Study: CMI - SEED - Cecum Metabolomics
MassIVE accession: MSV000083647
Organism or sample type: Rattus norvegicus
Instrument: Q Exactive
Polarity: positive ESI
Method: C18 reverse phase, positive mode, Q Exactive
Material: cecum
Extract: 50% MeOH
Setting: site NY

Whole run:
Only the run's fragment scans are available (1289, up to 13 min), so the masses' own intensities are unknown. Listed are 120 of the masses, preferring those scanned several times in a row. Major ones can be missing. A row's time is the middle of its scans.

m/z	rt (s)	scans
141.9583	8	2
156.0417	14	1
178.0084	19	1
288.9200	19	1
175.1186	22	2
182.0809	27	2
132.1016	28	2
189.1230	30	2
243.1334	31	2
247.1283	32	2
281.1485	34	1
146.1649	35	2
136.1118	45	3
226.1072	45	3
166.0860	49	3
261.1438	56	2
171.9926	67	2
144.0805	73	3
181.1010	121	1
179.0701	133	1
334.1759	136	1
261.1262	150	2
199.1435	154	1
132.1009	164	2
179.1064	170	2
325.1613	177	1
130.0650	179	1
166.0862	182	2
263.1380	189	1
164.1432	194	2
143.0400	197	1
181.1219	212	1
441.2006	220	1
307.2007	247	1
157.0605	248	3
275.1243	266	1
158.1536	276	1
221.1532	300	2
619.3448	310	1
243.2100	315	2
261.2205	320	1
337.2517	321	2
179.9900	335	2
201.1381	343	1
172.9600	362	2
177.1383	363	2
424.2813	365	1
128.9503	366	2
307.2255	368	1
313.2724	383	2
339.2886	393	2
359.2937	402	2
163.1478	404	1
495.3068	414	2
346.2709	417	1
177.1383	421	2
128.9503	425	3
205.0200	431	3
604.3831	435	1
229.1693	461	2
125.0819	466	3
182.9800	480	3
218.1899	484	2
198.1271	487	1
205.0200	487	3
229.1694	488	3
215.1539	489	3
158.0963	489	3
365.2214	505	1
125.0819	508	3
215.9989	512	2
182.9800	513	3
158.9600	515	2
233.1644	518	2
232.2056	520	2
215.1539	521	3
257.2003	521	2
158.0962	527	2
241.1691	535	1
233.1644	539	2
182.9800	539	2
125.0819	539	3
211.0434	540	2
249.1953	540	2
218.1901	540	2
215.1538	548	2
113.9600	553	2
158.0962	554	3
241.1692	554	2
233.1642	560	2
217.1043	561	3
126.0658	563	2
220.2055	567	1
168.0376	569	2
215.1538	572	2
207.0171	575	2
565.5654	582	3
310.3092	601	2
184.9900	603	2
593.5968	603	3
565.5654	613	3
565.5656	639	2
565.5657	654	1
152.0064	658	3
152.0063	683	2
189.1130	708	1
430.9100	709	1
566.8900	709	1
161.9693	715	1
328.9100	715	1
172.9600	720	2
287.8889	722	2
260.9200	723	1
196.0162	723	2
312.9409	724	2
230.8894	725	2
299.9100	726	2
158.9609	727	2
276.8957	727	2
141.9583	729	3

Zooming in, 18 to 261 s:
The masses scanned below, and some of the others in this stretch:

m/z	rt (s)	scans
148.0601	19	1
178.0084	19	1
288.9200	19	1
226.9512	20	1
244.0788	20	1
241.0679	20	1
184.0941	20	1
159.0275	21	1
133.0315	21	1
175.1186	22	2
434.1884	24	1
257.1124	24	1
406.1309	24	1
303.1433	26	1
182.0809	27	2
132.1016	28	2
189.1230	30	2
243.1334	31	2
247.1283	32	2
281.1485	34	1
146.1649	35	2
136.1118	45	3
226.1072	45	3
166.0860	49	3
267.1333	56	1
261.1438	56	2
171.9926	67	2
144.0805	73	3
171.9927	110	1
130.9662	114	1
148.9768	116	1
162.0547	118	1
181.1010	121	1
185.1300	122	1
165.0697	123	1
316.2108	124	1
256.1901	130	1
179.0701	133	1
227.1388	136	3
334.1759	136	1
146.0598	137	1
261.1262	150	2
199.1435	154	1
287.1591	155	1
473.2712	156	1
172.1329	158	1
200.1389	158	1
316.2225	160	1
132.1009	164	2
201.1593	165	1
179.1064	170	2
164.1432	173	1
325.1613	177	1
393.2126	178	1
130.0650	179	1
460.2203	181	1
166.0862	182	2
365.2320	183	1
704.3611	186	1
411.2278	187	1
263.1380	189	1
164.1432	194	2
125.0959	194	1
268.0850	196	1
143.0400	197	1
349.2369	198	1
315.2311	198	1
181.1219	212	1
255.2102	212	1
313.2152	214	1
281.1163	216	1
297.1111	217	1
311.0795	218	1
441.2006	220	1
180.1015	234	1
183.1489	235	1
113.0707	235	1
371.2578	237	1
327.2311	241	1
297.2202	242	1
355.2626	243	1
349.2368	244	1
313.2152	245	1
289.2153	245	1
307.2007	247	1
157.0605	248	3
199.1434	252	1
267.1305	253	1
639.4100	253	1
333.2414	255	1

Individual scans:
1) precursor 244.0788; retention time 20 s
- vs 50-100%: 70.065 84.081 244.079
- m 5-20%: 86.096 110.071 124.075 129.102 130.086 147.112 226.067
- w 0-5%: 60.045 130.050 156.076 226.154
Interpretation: [M+Na]+ of C8H15NO6; a weak lead is N-acetylglucosamine, CC(=O)NC1C(O)OC(CO)C(O)C1O or something close to it. Estimated probability 0.54.
Peaks:
  60.045 C2H6NO+
  70.065 C4H8N+
  84.081 C5H10N+
  86.096 C5H12N+
  124.075 C7H10NO+
  130.050 C5H8NO3+
  130.086 C6H12NO2+
  226.067 C8H13NNaO5+ loss of H2O
  244.079 C8H15NNaO6+ (precursor)
Ranked candidates for C8H15NO6 [M+Na]+:
  33% N-acetylglucosamine, CC(=O)NC1C(O)OC(CO)C(O)C1O
  19% N-Acetyl-D-Mannosamine, CC(=O)NC(C=O)C(O)C(O)C(O)CO
  48% none of these

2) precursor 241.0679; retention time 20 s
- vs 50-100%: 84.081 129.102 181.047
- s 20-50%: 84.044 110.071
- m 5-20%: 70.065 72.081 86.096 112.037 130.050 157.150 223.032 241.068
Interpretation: Losses from the precursor: C2H4O2 to 181.047. Small ions: 130.050 C5H8NO3+, 110.071 C5H8N3+, 84.044 C4H6NO+, 70.065 C4H8N+. Often a marker: 110.071 (histidine immonium), 84.044 (glutamate or glutamine fragment), 70.065 (proline immonium); isomers are possible. Formula: undetermined. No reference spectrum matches.

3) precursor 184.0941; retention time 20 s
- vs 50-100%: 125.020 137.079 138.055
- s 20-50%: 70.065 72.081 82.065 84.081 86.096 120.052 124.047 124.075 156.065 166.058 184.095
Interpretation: Ion formula C7H15NNaO3+; adduct and structure open. This scan alone may not settle the call.

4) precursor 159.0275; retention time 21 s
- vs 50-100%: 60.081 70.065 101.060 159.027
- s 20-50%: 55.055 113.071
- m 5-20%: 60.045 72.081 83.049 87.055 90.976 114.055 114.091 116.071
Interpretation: Ion formula C5H4N4NaO+; adduct and structure open. May be an in-source fragment. Much of the strong signal is not assigned to this ion.

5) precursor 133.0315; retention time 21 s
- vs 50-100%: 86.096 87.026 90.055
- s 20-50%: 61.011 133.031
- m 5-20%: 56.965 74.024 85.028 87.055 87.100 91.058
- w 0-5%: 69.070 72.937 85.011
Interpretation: Losses from the precursor: CH2O2 to 87.026. Small ions: 87.055 C3H7N2O+, 85.028 C4H5O2+. Formula: undetermined. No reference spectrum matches.

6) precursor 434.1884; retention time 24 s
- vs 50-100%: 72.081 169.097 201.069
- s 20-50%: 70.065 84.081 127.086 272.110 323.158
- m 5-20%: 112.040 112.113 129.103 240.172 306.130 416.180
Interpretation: C17H32N5O4S2+; most likely C17H31N5O4S2 as [M+H]+. No structure assigned. Estimated probability 0.84.
Peaks:
  70.065 C4H8N+
  72.081 C4H10N+
  84.081 C5H10N+
  112.040 C5H6NO2+
  112.113 C7H14N+
  127.086 C6H11N2O+
  129.103 C6H13N2O+
  169.097 C8H13N2O2+
  306.130 C12H24N3O2S2+

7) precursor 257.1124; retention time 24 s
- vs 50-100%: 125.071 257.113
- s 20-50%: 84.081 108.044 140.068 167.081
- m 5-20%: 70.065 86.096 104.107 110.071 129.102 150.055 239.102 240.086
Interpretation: Tentatively 1-(beta-Ribofuranosyl)-1,4-dihydronicotinamide, NC(=O)C1=CN(C2OC(CO)C(O)C2O)C=CC1 (C11H16N2O5, [M+H]+). Estimated probability 0.53.
Peaks:
  70.065 C4H8N+
  84.081 C5H10N+
  86.096 C5H12N+
  104.107 C5H14NO+
  108.044 C6H6NO+
  125.071 C6H9N2O+
  129.102 C6H13N2O+
  150.055 C8H8NO2+
  167.081 C8H11N2O2+ loss of C3H6O3
  239.102 C11H15N2O4+ loss of H2O
  240.086 C11H14NO5+ loss of NH3
  257.113 C11H17N2O5+ (precursor)
Ranked candidates for C11H16N2O5 [M+H]+:
  53% 1-(beta-Ribofuranosyl)-1,4-dihydronicotinamide, NC(=O)C1=CN(C2OC(CO)C(O)C2O)C=CC1
  6% O=C(NC1OC(CO)C(O)C1O)C1C=NC=CC1
  41% none of these

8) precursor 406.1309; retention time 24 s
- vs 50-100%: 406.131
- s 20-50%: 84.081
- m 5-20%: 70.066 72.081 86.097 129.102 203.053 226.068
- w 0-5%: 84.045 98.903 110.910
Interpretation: C14H25NNaO11+; most likely C14H25NO11 as [M+Na]+. No structure assigned. This scan alone may not settle the call. Estimated probability 0.85.
Peaks:
  70.066 C4H8N+
  72.081 C4H10N+
  84.081 C5H10N+
  86.097 C5H12N+
  203.053 C6H12NaO6+
  226.068 C8H13NNaO5+
  406.131 C14H25NNaO11+ (precursor)
Ranked candidates for C14H25NO11 [M+Na]+:
  15% GlcNAcbeta1-3Galbeta, CC(=O)NC1C(OC2C(O)C(O)OC(CO)C2O)OC(CO)C(O)C1O
  5% beta-GalNAc-(1->4)-Gal, CC(=O)NC1C(OC2C(CO)OC(O)C(O)C2O)OC(CO)C(O)C1O
  3% Glycan Lacto-N-biose, CC(=O)NC1C(O)OC(CO)C(O)C1OC1OC(CO)C(O)C(O)C1O
  3% 1D-myo-inositol 2-acetamido-2-deoxy-glucopyranoside, CC(=O)NC1C(OC2C(O)C(O)C(O)C(O)C2O)OC(CO)C(O)C1O
  3% CC(=O)NC1C(CO)OC(O)C(O)C1OC1OC(CO)C(O)C(O)C1O
  71% none of these

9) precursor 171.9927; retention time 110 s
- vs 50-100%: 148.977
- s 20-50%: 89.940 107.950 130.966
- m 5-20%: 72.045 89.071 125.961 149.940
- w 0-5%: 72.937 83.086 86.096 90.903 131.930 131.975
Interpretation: Reads as inorganic or metal-containing ion. Estimated probability 0.80.

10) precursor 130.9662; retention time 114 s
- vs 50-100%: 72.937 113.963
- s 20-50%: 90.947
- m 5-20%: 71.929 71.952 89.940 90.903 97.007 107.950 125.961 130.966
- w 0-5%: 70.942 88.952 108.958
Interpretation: Reads as inorganic or metal-containing ion. Estimated probability 0.80.

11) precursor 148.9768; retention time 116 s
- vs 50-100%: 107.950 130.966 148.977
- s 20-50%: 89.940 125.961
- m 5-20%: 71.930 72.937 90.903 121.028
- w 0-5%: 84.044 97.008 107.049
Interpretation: Reads as inorganic or metal-containing ion. Estimated probability 0.80.

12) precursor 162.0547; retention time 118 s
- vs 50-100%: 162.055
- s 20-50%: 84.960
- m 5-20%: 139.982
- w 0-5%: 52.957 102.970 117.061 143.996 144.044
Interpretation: Reads as metal adduct ion. Estimated probability 0.53.

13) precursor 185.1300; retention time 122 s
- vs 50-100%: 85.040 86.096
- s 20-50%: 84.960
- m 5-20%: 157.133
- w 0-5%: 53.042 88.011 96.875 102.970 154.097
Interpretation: C9H17N2O2+; most likely C9H16N2O2 as [M+H]+. No structure assigned. Estimated probability 0.84.
Peaks:
  85.040 C3H5N2O+
  86.096 C5H12N+ loss of C4H5NO2
  157.133 C8H17N2O+ loss of CO

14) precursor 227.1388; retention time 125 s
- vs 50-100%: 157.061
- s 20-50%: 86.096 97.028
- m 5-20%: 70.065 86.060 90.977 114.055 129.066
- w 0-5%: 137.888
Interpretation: Tentatively pentobarbital, CCCC(C)C1(CC)C(=O)NC(=O)NC1=O (C11H18N2O3, [M+H]+). Estimated probability 0.60.
Peaks:
  70.065 C4H8N+
  86.060 C4H8NO+
  86.096 C5H12N+
  97.028 C5H5O2+
  114.055 C5H8NO2+
  129.066 C5H9N2O2+ loss of C6H10O
  157.061 C6H9N2O3+ loss of C5H10
Ranked candidates for C11H18N2O3 [M+H]+:
  60% pentobarbital, CCCC(C)C1(CC)C(=O)NC(=O)NC1=O
  14% Amobarbital, CCC1(CCC(C)C)C(=O)N=C(O)NC1=O
  8% 5-ethyl-5-pentan-3-yl-1,3-diazinane-2,4,6-trione, CCC(CC)C1(CC)C(=O)NC(=O)NC1=O
  18% none of these

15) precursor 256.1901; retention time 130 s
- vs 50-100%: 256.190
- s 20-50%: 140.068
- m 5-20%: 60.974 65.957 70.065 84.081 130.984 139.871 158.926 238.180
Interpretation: Best ion formula, uncertain: C14H26NO3+. This scan alone may not settle the call.

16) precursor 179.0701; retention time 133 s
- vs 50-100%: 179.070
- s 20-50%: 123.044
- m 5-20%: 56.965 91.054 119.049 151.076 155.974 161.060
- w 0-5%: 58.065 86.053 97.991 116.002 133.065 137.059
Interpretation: C10H11O3+; most likely C10H10O3 as [M+H]+. No structure assigned. Estimated probability 0.76.
Peaks:
  91.054 C7H7+ loss of C3H4O3
  119.049 C8H7O+ loss of C2H4O2
  123.044 C7H7O2+ loss of C3H4O
  133.065 C9H9O+ loss of CH2O2
  137.059 C8H9O2+ loss of C2H2O
  151.076 C9H11O2+ loss of CO
  161.060 C10H9O2+ loss of H2O
  179.070 C10H11O3+ (precursor)
Ranked candidates for C10H10O3 [M+H]+:
  9% 5,6-dihydroxy-2-methyl-2,3-dihydroinden-1-one, CC1Cc2cc(O)c(O)cc2C1=O
  5% Coniferyl aldehyde, COc1cc(C=CC=O)ccc1O
  86% none of these

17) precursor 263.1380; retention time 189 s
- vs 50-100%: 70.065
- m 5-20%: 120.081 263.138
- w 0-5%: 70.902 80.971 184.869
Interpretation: C14H19N2O3+; most likely C14H18N2O3 as [M+H]+. No structure assigned. Estimated probability 0.83. Likely class: Carboxylic acids and derivatives.
Peaks:
  70.065 C4H8N+
  120.081 C8H10N+
  263.138 C14H19N2O3+ (precursor)
Ranked candidates for C14H18N2O3 [M+H]+:
  37% Prolylyphenylalanine, O=C(O)C(Cc1ccccc1)NC(=O)C1CCCN1
  63% none of these

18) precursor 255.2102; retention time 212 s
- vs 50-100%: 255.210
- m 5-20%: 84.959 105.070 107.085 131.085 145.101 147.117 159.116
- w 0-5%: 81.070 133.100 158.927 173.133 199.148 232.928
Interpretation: Ion formula C19H27+; adduct and structure open. Estimated probability 1.00. Likely class: Steroids and steroid derivatives.
Peaks:
  81.070 C6H9+
  105.070 C8H9+
  107.085 C8H11+
  131.085 C10H11+
  133.100 C10H13+
  145.101 C11H13+
  147.117 C11H15+
  159.116 C12H15+ loss of C7H12
  173.133 C13H17+ loss of C6H10
  199.148 C15H19+ loss of C4H8
  255.210 C19H27+ (precursor)

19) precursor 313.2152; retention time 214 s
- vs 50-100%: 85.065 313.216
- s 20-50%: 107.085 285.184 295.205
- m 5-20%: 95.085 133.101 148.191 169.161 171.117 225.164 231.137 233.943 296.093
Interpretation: Ion formula C21H29O2+; adduct and structure open. Estimated probability 1.00. Likely class: Steroids and steroid derivatives.
Peaks:
  85.065 C5H9O+
  95.085 C7H11+
  107.085 C8H11+
  133.101 C10H13+
  171.117 C13H15+
  225.164 C17H21+ loss of C4H8O2
  231.137 C15H19O2+ loss of C6H10
  285.184 C19H25O2+ loss of C2H4
  295.205 C21H27O+ loss of H2O
  313.216 C21H29O2+ (precursor)

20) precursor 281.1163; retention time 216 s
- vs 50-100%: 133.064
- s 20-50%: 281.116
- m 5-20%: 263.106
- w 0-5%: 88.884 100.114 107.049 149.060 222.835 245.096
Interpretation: Ion formula C18H17O3+; adduct and structure open. Estimated probability 0.98. Likely class: Furanoid lignans.
Peaks:
  133.064 C9H9O+
  149.060 C9H9O2+
  245.096 C18H13O+ loss of 2 H2O
  263.106 C18H15O2+ loss of H2O
  281.116 C18H17O3+ (precursor)

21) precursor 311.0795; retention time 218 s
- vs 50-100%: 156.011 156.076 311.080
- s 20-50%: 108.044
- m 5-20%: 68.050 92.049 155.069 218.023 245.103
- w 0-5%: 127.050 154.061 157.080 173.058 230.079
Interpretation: [M+H]+ of Sulfadimethoxine (C12H14N4O4S); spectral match. COc1cc(NS(=O)(=O)c2ccc(N)cc2)nc(OC)n1 The spectrum does not separate it from Sulfadoxine (COc1ncnc(NS(=O)(=O)c2ccc(N)cc2)c1OC).
Peaks:
  92.049 C6H6N+
  108.044 C6H6NO+
  127.050 C5H7N2O2+
  154.061 C6H8N3O2+
  156.011 C6H6NO2S+
  156.076 C6H10N3O2+
  218.023 C6H8N3O4S+ loss of C6H7N
  245.103 C12H13N4O2+ loss of H2O2S
  311.080 C12H15N4O4S+ (precursor)

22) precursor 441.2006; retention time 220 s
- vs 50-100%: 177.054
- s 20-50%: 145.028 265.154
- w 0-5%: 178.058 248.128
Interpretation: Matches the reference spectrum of Diferuloyl putrescine. Formula C24H28N2O6, ion [M+H]+, structure COc1cc(C=CC(=O)NCCCCNC(=O)C=Cc2ccc(O)c(OC)c2)ccc1O.
Peaks:
  145.028 C9H5O2+
  177.054 C10H9O3+ feruloyl acylium
  248.128 C14H18NO3+
  265.154 C14H21N2O3+

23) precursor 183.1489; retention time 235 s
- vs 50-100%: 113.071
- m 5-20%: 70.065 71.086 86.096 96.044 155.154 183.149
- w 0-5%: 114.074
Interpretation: Ion formula C10H19N2O+; adduct and structure open. Estimated probability 1.00.
Peaks:
  70.065 C4H8N+
  71.086 C5H11+
  86.096 C5H12N+ loss of C5H7NO
  96.044 C5H6NO+ loss of C5H13N
  113.071 C5H9N2O+ loss of C5H10
  155.154 C9H19N2+ loss of CO
  183.149 C10H19N2O+ (precursor)

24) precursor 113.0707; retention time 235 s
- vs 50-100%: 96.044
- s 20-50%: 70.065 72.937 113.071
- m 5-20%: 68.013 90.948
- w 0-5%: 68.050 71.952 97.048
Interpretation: Ion formula C5H9N2O+; adduct and structure open. Estimated probability 1.00.
Peaks:
  68.013 C3H2NO+ loss of C2H7N
  70.065 C4H8N+ loss of HNCO
  96.044 C5H6NO+ loss of NH3
  113.071 C5H9N2O+ (precursor)

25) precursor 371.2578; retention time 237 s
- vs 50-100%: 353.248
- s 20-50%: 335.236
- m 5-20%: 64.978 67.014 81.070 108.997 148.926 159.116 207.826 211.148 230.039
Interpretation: Ion formula C24H35O3+; adduct and structure open. Estimated probability 0.93.
Peaks:
  81.070 C6H9+
  159.116 C12H15+
  211.148 C16H19+
  335.236 C24H31O+ loss of 2 H2O
  353.248 C24H33O2+ loss of H2O

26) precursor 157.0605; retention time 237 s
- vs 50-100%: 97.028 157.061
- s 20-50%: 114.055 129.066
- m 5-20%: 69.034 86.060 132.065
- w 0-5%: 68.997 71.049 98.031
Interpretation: Ion formula C6H9N2O3+; adduct and structure open. May be an in-source fragment. Estimated probability 1.00.
Peaks:
  68.997 C3HO2+ loss of C3H8N2O
  69.034 C4H5O+ loss of C2H4N2O2
  86.060 C4H8NO+ loss of C2HNO2
  97.028 C5H5O2+ loss of CH4N2O
  114.055 C5H8NO2+ loss of HNCO
  129.066 C5H9N2O2+ loss of CO
  157.061 C6H9N2O3+ (precursor)

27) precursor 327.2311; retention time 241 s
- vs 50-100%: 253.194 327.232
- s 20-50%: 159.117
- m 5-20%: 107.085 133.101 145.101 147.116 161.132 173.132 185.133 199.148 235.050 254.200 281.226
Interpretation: Ion formula C22H31O2+; adduct and structure open. Estimated probability 1.00.
Peaks:
  107.085 C8H11+
  133.101 C10H13+
  145.101 C11H13+
  147.116 C11H15+
  159.117 C12H15+
  161.132 C12H17+
  173.132 C13H17+
  185.133 C14H17+
  199.148 C15H19+
  253.194 C19H25+ loss of C3H6O2
  281.226 C21H29+ loss of CH2O2
  327.232 C22H31O2+ (precursor)

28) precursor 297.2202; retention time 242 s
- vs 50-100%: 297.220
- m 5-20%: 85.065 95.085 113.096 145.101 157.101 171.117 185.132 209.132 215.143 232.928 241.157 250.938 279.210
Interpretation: Ion formula C21H29O+; adduct and structure open. Estimated probability 0.99.
Peaks:
  85.065 C5H9O+
  95.085 C7H11+
  113.096 C7H13O+
  145.101 C11H13+
  157.101 C12H13+
  171.117 C13H15+
  185.132 C14H17+
  209.132 C16H17+ loss of C5H12O
  215.143 C15H19O+ loss of C6H10
  279.210 C21H27+ loss of H2O
  297.220 C21H29O+ (precursor)
Ranked candidates:
  34% CC(=O)C1CCC2C3=CC=C4C=CCCC4(C)C3CCC12C as [M+H]+
  18% 7-Dehydropregnenolone, CC(=O)C1CCC2C3=CC=C4CC(O)CCC4(C)C3CCC12C as [M+H-H2O]+
  48% none of these

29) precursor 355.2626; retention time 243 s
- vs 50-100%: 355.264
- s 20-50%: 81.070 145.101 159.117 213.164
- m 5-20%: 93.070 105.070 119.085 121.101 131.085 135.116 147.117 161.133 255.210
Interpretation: Ion formula C24H35O2+; adduct and structure open. Estimated probability 1.00.
Peaks:
  81.070 C6H9+
  93.070 C7H9+
  105.070 C8H9+
  119.085 C9H11+
  121.101 C9H13+
  131.085 C10H11+
  135.116 C10H15+
  145.101 C11H13+
  147.117 C11H15+
  159.117 C12H15+
  161.133 C12H17+
  213.164 C16H21+
  255.210 C19H27+
  355.264 C24H35O2+ (precursor)

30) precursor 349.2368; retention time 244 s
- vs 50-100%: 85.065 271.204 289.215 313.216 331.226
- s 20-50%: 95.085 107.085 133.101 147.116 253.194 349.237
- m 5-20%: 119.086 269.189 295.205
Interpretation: C21H33O4+; most likely C21H32O4 as [M+H]+. No structure assigned. Estimated probability 0.92.
Peaks:
  85.065 C5H9O+
  95.085 C7H11+
  107.085 C8H11+
  119.086 C9H11+
  133.101 C10H13+
  147.116 C11H15+
  253.194 C19H25+
  269.189 C19H25O+
  271.204 C19H27O+ loss of C2H6O3
  289.215 C19H29O2+ loss of C2H4O2
  295.205 C21H27O+ loss of 3 H2O
  313.216 C21H29O2+ loss of 2 H2O
  331.226 C21H31O3+ loss of H2O
  349.237 C21H33O4+ (precursor)
Ranked candidates for C21H32O4 [M+H]+:
  35% CC(=O)C1(O)CCC2C3CCC4CC(O)CCC4(C)C3C(=O)CC21C
  9% CC(=O)C1CCC2C3CCC4CC(O)C(O)CC4(C)C3C(=O)CC12C
  8% Alfadolone, CC12CC(=O)C3C(CCC4CC(O)CCC43C)C1CCC2C(=O)CO
  4% CC(=O)C1CCC2C3CCC4CC(=O)C(O)(O)CC4(C)C3CCC12C
  3% CC(=O)C1CCC2C3CCC4CC5(O)CCC4(C)C3(O5)C(O)CC12C
  41% none of these

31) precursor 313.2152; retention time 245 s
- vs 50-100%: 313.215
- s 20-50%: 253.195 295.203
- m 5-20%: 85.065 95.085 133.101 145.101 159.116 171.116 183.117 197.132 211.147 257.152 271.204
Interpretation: Comes out with scan 30, and the two masses fit one molecule, C21H32O4, as [M+H]+ there and [M+H-2H2O]+ here. So this ion is probably C21H29O2+.
Peaks:
  85.065 C5H9O+
  95.085 C7H11+
  133.101 C10H13+
  145.101 C11H13+
  159.116 C12H15+
  171.116 C13H15+
  183.117 C14H15+
  197.132 C15H17+
  211.147 C16H19+
  253.195 C19H25+ loss of C2H4O2
  257.152 C17H21O2+ loss of C4H8
  271.204 C19H27O+ loss of C2H2O
  313.215 C21H29O2+ (precursor)
Ranked candidates:
  10% dydrogesterone, CC(=O)C1CCC2C3C=CC4=CC(=O)CCC4(C)C3CCC12C as [M+H]+
  7% 11alpha,12alpha-Epoxy-5beta-pregnane-3,20-dione, CC(=O)C1CCC2C3CCC4CC(=O)CCC4(C)C3C3OC3C12C as [M+H-H2O]+
  3% CC(=O)C1CCC2C3=CCC4CC(=O)CCC4(C)C3CC(O)C12C as [M+H-H2O]+ (in silico)
  80% none of these

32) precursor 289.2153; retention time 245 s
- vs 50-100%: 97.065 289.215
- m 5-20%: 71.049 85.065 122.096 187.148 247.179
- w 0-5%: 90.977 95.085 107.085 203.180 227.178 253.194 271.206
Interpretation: C19H29O2+; most likely C19H28O2 as [M+H]+. No structure assigned. Estimated probability 0.91.
Peaks:
  71.049 C4H7O+
  85.065 C5H9O+
  95.085 C7H11+
  97.065 C6H9O+
  107.085 C8H11+
  187.148 C14H19+
  253.194 C19H25+ loss of 2 H2O
  271.206 C19H27O+ loss of H2O
  289.215 C19H29O2+ (precursor)
Ranked candidates for C19H28O2 [M+H]+:
  9% CC(=O)C1(C)CCC2C(CCC3=CC(=O)CCC32C)C1C
  5% CC12CCC3C(CCC4CCC(=O)CC43C)C1CCC2=O
  4% 17beta-hydroxy-5-androsten-3-one, CC12CCC(=O)CC1=CCC1C2CCC2(C)C(O)CCC12
  82% none of these

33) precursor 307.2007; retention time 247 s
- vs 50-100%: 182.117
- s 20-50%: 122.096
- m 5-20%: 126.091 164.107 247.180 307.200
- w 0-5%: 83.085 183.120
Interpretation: Best ion formula, uncertain: C17H27N2O3+. Estimated probability 0.51.
Peaks:
  83.085 C6H11+
  122.096 C8H12N+
  126.091 C7H12NO+
  164.107 C10H14NO+
  182.117 C10H16NO2+
  247.180 C15H23N2O+ loss of C2H4O2
  307.200 C17H27N2O3+ (precursor)

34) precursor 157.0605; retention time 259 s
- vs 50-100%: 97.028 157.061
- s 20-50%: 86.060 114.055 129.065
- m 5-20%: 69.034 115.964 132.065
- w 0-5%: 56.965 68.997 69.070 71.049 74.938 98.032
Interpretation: Ion formula C6H9N2O3+; adduct and structure open. Estimated probability 1.00. Likely class: Diazines. May be an in-source fragment.
Peaks:
  68.997 C3HO2+ loss of C3H8N2O
  69.034 C4H5O+ loss of C2H4N2O2
  69.070 C5H9+ loss of CN2O3
  86.060 C4H8NO+ loss of C2HNO2
  97.028 C5H5O2+ loss of CH4N2O
  114.055 C5H8NO2+ loss of HNCO
  129.065 C5H9N2O2+ loss of CO
  157.061 C6H9N2O3+ (precursor)

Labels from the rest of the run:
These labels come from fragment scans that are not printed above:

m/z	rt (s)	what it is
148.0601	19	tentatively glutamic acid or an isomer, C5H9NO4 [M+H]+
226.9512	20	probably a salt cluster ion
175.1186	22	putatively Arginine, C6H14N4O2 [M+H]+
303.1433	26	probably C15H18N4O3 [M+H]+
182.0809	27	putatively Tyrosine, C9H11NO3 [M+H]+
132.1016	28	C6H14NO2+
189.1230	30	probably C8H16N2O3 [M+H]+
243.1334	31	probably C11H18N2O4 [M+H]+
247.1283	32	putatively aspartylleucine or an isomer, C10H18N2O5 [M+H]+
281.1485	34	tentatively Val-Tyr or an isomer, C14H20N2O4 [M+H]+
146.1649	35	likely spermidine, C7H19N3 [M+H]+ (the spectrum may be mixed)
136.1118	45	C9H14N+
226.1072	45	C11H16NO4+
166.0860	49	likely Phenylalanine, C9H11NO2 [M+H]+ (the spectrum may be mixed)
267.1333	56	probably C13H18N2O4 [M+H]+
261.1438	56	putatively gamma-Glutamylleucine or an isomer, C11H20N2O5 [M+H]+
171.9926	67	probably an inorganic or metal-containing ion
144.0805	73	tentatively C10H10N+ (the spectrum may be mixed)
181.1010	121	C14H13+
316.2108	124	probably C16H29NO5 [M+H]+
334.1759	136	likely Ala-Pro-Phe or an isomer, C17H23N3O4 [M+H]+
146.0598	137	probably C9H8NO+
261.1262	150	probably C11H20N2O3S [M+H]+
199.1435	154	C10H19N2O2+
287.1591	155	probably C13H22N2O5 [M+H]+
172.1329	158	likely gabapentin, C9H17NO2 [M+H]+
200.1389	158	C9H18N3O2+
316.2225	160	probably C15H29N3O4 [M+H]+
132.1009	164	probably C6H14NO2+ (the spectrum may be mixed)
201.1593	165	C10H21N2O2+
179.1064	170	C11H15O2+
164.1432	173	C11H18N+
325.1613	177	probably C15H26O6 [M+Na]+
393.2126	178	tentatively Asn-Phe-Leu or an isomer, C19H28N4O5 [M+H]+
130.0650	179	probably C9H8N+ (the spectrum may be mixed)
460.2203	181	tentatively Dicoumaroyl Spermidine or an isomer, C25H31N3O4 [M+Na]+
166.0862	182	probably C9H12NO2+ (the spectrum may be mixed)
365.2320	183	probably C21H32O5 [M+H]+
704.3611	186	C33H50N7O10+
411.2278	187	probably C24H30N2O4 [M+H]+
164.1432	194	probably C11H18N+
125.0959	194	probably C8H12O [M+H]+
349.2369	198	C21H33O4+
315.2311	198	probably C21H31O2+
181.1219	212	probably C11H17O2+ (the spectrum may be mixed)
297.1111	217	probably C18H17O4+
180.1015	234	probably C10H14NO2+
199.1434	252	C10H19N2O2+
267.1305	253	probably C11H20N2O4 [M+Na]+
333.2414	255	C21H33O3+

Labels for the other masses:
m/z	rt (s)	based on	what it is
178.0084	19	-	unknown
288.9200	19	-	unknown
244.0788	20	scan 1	tentatively N-acetylglucosamine or an isomer, C8H15NO6 [M+Na]+
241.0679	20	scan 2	unknown
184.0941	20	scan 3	probably C7H15NNaO3+
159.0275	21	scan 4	probably C5H4N4NaO+ (the spectrum may be mixed)
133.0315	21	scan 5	unknown
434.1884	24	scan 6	probably C17H31N5O4S2 [M+H]+
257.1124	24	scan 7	tentatively 1-(beta-Ribofuranosyl)-1,4-dihydronicotinamide, C11H16N2O5 [M+H]+
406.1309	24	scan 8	probably C14H25NO11 [M+Na]+
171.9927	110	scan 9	probably an inorganic or metal-containing ion
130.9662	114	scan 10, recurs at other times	probably an inorganic or metal-containing ion (perhaps background, or a peak's tail)
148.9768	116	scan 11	probably an inorganic or metal-containing ion
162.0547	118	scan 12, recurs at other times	probably a metal adduct ion (perhaps background, or a peak's tail)
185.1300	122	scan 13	probably C9H16N2O2 [M+H]+
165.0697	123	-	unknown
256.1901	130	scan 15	tentatively C14H26NO3+
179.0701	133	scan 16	probably C10H10O3 [M+H]+
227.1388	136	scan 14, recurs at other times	tentatively pentobarbital, C11H18N2O3 [M+H]+ (perhaps background, or a peak's tail)
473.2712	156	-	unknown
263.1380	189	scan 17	probably C14H18N2O3 [M+H]+
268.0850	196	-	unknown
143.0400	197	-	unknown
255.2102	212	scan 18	C19H27+
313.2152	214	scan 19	C21H29O2+
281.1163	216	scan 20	C18H17O3+
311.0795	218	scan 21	putatively Sulfadimethoxine or an isomer, C12H14N4O4S [M+H]+, often an added standard
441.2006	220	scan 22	putatively Diferuloyl putrescine, C24H28N2O6 [M+H]+
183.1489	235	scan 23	C10H19N2O+
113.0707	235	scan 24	C5H9N2O+
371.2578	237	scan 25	C24H35O3+
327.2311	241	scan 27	C22H31O2+
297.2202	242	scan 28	C21H29O+
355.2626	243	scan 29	C24H35O2+
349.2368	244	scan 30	probably C21H32O4 [M+H]+
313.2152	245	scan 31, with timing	probably [M+H-2H2O]+ of the molecule that gives 349.2368 (C21H32O4)
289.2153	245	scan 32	probably C19H28O2 [M+H]+
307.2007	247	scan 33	tentatively C17H27N2O3+
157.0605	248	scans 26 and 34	C6H9N2O3+
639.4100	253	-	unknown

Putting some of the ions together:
- At 244 s, 2 masses probably come from one molecule, C21H32O4: 349.2368 [M+H]+ and 313.2152 [M+H-2H2O]+.